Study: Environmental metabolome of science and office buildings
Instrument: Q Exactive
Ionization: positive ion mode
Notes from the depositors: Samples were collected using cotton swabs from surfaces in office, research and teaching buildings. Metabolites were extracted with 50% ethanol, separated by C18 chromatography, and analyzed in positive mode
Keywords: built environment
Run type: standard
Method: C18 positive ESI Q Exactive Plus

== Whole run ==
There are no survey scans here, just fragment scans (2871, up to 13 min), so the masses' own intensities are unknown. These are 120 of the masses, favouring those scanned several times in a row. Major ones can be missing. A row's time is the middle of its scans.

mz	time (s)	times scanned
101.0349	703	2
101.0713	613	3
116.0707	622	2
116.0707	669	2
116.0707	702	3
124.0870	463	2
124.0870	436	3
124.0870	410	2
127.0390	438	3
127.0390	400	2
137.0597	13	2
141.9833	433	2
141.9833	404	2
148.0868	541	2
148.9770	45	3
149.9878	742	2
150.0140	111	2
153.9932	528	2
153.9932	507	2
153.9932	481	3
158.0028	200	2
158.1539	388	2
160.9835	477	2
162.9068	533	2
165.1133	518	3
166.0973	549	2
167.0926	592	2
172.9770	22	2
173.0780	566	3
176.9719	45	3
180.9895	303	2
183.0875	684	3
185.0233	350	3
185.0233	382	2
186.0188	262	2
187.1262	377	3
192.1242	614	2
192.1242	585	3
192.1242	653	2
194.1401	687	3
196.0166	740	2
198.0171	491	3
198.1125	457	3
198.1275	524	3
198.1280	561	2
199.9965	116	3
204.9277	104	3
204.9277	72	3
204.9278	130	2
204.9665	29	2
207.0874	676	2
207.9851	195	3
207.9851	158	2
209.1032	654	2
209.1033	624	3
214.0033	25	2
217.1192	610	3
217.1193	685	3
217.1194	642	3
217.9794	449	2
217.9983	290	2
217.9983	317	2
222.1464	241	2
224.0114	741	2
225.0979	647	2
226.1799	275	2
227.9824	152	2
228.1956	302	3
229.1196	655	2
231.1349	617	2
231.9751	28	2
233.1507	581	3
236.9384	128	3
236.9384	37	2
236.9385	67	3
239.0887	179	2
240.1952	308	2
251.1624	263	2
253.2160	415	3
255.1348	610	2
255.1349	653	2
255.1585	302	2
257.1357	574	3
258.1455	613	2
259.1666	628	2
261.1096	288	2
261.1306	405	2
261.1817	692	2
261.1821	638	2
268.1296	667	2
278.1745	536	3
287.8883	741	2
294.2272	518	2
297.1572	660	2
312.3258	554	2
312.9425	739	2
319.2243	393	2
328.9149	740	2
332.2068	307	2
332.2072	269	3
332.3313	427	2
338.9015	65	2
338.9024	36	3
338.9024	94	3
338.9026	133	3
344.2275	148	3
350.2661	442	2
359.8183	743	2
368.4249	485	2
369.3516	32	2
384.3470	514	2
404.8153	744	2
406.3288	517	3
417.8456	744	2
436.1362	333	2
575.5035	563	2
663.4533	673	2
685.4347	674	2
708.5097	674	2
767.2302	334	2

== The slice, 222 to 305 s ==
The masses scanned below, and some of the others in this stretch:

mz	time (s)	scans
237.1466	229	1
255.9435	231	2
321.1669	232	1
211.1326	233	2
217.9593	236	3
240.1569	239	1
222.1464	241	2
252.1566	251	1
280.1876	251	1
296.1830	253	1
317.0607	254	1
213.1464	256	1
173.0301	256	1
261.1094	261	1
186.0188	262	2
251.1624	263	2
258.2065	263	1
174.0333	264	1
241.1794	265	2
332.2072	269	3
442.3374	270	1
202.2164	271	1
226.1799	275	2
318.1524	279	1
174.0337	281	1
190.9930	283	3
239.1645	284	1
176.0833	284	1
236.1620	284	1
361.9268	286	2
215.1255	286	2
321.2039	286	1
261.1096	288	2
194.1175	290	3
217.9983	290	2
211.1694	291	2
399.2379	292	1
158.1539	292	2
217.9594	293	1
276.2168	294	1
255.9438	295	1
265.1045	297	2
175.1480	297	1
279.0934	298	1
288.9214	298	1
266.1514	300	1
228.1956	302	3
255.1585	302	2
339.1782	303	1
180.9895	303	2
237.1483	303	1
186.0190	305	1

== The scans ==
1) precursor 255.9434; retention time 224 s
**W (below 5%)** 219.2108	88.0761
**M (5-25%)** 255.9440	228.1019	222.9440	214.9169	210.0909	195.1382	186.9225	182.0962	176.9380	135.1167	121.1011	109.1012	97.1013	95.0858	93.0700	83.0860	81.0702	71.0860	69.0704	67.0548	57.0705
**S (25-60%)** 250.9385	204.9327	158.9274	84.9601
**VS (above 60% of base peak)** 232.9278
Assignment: Reads as inorganic or metal-containing ion. A better scan would help confirm this. Estimated probability 0.71.

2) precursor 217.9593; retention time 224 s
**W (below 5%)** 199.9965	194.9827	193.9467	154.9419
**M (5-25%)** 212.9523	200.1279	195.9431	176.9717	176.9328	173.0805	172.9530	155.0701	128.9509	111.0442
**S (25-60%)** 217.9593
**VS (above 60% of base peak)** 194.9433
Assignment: Reads as inorganic or metal-containing ion. Estimated probability 0.80.

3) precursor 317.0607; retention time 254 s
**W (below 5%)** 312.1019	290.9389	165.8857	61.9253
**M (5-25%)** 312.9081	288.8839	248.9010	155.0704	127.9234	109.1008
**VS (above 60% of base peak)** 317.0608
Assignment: Reads as inorganic or metal-containing ion. Estimated probability 0.65.

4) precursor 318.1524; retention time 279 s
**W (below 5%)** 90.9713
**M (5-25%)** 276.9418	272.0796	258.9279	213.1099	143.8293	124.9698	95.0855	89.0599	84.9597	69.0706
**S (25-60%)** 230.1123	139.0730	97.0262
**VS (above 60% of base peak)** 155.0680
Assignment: Tentative formulas, best first: C12H25NNaO7+ 0.43. Low-mass fragments fit 95.0855 C7H11+, 89.0599 C4H9O2+, 69.0706 C5H9+.

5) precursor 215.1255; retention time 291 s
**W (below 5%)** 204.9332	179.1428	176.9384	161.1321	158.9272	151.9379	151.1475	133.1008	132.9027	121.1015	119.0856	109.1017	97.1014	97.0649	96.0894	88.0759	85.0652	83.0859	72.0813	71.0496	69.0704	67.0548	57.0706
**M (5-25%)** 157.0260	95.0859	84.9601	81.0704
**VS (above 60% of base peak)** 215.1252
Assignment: Best ion formula, uncertain: C9H20NaO4+. A better scan would help confirm this.

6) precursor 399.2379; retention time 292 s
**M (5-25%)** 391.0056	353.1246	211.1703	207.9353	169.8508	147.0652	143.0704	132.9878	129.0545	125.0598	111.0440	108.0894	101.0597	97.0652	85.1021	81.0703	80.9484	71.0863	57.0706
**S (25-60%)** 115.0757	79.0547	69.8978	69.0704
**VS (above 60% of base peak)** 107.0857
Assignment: Best ion formula, uncertain: C21H35O7+. Estimated probability 0.81.
Assigned peaks:
m/z 57.0706 C4H9+
m/z 69.0704 C5H9+
m/z 71.0863 C5H11+
m/z 79.0547 C6H7+
m/z 81.0703 C6H9+
m/z 85.1021 C6H13+
m/z 97.0652 C6H9O+
m/z 101.0597 C5H9O2+
m/z 107.0857 C8H11+
m/z 111.0440 C6H7O2+
m/z 115.0757 C6H11O2+
m/z 125.0598 C7H9O2+
m/z 129.0545 C6H9O3+
m/z 143.0704 C7H11O3+
m/z 147.0652 C6H11O4+
m/z 211.1703 C13H23O2+

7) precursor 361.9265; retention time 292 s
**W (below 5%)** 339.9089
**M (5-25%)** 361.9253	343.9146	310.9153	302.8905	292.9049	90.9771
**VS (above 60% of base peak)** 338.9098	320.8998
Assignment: Reads as inorganic or metal-containing ion. Estimated probability 0.80.

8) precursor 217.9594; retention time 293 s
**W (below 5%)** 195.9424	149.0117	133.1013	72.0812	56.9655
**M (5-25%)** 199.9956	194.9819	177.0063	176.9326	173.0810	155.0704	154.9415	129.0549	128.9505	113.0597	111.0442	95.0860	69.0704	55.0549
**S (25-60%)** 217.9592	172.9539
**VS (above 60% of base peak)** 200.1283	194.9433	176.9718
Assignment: Unknown.

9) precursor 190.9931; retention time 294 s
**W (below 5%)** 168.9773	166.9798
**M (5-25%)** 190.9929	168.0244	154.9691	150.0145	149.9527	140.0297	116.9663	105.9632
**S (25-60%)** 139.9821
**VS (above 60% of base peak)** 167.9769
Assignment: Reads as inorganic or metal-containing ion. Estimated probability 0.80.

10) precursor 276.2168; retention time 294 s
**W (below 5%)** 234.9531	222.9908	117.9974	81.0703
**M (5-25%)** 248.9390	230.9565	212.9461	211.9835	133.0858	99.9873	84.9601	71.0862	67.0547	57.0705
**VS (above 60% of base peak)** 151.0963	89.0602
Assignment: C14H30NO4+; most likely C14H26O4 as [M+NH4]+. No structure assigned. Estimated probability 0.82.
Assigned peaks:
m/z 57.0705 C4H9+
m/z 67.0547 C5H7+
m/z 71.0862 C5H11+
m/z 81.0703 C6H9+
m/z 151.0963 C6H15O4+

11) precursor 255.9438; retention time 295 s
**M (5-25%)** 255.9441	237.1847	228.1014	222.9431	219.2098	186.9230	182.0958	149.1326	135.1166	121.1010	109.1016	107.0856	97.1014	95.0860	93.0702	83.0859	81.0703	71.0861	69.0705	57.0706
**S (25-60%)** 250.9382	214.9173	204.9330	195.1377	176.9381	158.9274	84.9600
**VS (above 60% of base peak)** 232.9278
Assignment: Not annotated.

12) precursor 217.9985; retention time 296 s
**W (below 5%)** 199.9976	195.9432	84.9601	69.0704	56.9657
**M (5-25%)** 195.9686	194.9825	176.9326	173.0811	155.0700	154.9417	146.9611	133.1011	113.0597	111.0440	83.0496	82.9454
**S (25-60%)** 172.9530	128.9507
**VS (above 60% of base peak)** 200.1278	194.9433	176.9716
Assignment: No annotation.

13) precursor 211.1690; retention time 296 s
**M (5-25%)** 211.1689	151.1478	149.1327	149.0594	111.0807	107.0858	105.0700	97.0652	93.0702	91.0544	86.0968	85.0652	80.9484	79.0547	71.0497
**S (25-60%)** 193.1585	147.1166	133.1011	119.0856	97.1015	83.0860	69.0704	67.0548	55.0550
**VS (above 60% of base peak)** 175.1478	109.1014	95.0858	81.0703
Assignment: Losses from the precursor: H2O to 193.1585, 2 H2O to 175.1478, C2H4O2 to 151.1478. Low-mass fragments fit 151.1478 C11H19+, 149.1327 C11H17+, 111.0807 C7H11O+, 109.1014 C8H13+, 107.0858 C8H11+, 97.1015 C7H13+, 97.0652 C6H9O+, 95.0858 C7H11+, 93.0702 C7H9+, 85.0652 C5H9O+, 83.0860 C6H11+, 81.0703 C6H9+, 79.0547 C6H7+, 71.0497 C4H7O+, 69.0704 C5H9+, 67.0548 C5H7+, 55.0550 C4H7+.

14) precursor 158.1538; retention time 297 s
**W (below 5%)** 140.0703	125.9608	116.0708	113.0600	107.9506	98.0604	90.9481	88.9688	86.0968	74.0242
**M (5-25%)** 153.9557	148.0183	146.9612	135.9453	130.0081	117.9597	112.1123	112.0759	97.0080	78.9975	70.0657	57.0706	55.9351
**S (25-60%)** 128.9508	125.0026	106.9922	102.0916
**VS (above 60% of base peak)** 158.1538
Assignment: Best ion formula, uncertain: C9H20NO+. Some main peaks are unassigned, so the spectrum may be mixed.

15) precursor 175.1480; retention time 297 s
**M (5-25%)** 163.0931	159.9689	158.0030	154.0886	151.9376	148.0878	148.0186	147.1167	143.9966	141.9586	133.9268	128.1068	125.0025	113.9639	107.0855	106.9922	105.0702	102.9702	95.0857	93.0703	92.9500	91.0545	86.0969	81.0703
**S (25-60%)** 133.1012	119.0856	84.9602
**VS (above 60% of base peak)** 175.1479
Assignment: Losses from the precursor: C2H4 to 147.1167, C3H6 to 133.1012, C4H8 to 119.0856, C5H8 to 107.0855. Low-mass fragments fit 147.1167 C11H15+, 133.1012 C10H13+, 119.0856 C9H11+, 107.0855 C8H11+, 105.0702 C8H9+, 95.0857 C7H11+, 93.0703 C7H9+, 91.0545 C7H7+, 81.0703 C6H9+.

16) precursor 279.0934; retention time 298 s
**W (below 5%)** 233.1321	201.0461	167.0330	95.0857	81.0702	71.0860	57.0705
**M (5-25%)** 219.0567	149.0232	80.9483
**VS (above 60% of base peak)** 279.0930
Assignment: Best ion formula, uncertain: C18H16OP+.

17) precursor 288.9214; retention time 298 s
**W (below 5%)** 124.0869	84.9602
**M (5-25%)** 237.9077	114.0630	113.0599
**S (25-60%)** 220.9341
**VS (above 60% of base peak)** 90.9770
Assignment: Reads as inorganic or metal-containing ion. Estimated probability 0.80.

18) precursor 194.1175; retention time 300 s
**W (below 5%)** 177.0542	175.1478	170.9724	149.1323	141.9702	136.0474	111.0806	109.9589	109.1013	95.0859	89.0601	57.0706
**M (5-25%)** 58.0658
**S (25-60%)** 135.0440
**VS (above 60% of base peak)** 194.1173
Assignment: C11H16NO2+; most likely C11H16NO2 as [M]+. No structure assigned. Estimated probability 0.78.
Ranked candidates for C11H16NO2 [M]+:
0.46 (4-carboxyphenyl)methyl-trimethylazanium, C[N+](C)(C)Cc1ccc(C(=O)O)cc1
0.54 none of these
Assigned peaks:
m/z 57.0706 C4H9+
m/z 58.0658 C3H8N+
m/z 95.0859 C7H11+
m/z 109.1013 C8H13+
m/z 111.0806 C7H11O+
m/z 135.0440 C8H7O2+
m/z 194.1173 C11H16NO2+ (precursor)

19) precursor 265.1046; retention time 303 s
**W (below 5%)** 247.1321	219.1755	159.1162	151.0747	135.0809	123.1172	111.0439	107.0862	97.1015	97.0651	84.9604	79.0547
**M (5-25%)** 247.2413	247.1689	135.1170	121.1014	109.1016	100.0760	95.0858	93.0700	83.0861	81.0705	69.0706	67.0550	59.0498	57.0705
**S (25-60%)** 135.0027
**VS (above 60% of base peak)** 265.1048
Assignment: Low-mass fragments fit 135.1170 C10H15+, 135.0809 C9H11O+, 123.1172 C9H15+, 121.1014 C9H13+, 109.1016 C8H13+, 107.0862 C8H11+, 100.0760 C5H10NO+, 97.1015 C7H13+, 97.0651 C6H9O+, 95.0858 C7H11+, 93.0700 C7H9+, 83.0861 C6H11+, 81.0705 C6H9+, 79.0547 C6H7+, 69.0706 C5H9+, 67.0550 C5H7+, 59.0498 C3H7O+, 57.0705 C4H9+.

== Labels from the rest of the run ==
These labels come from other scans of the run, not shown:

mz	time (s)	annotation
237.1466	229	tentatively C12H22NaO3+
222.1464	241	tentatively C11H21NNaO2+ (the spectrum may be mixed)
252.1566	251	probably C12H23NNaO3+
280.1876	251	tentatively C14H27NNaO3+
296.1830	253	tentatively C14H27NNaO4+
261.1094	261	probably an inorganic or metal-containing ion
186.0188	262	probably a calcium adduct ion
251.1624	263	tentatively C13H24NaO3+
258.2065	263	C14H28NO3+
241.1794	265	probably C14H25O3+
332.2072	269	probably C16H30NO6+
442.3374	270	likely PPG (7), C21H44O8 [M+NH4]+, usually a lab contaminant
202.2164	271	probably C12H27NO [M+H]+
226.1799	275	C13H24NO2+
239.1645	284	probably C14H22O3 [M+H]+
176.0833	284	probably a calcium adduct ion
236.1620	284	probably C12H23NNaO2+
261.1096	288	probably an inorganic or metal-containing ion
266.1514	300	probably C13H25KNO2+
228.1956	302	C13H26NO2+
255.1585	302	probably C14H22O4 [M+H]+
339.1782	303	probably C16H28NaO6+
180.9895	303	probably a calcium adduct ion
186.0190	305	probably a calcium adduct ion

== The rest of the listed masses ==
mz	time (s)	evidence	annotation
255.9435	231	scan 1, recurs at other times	probably an inorganic or metal-containing ion (perhaps background, or a peak's tail)
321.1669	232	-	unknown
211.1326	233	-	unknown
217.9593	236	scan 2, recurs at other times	probably an inorganic or metal-containing ion (perhaps background, or a peak's tail)
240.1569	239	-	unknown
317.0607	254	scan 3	probably an inorganic or metal-containing ion
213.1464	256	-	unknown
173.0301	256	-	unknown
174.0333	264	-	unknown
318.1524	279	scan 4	unknown
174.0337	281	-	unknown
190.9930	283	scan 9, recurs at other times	probably an inorganic or metal-containing ion (perhaps background, or a peak's tail)
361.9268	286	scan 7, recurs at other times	probably an inorganic or metal-containing ion (perhaps background, or a peak's tail)
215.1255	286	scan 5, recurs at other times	tentatively C9H20NaO4+ (perhaps background, or a peak's tail)
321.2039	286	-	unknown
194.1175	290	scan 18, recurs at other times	probably C11H16NO2 [M]+ (perhaps background, or a peak's tail)
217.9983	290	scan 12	unknown
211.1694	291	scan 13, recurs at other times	unknown (perhaps background, or a peak's tail)
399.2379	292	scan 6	tentatively C21H35O7+
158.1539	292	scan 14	tentatively C9H20NO+ (the spectrum may be mixed)
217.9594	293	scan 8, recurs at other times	unknown (perhaps background, or a peak's tail)
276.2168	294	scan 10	probably C14H26O4 [M+NH4]+
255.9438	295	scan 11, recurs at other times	unknown (perhaps background, or a peak's tail)
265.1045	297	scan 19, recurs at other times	unknown (perhaps background, or a peak's tail)
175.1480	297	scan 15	unknown
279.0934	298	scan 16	tentatively C18H16OP+
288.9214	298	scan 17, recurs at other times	probably an inorganic or metal-containing ion (perhaps background, or a peak's tail)
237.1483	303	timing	probably [M+H-H2O]+ of the molecule that gives 255.1585 (C14H22O4)

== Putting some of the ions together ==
- At 302 s, 2 masses probably come from one molecule, C14H22O4: 255.1585 [M+H]+ and 237.1483 [M+H-H2O]+.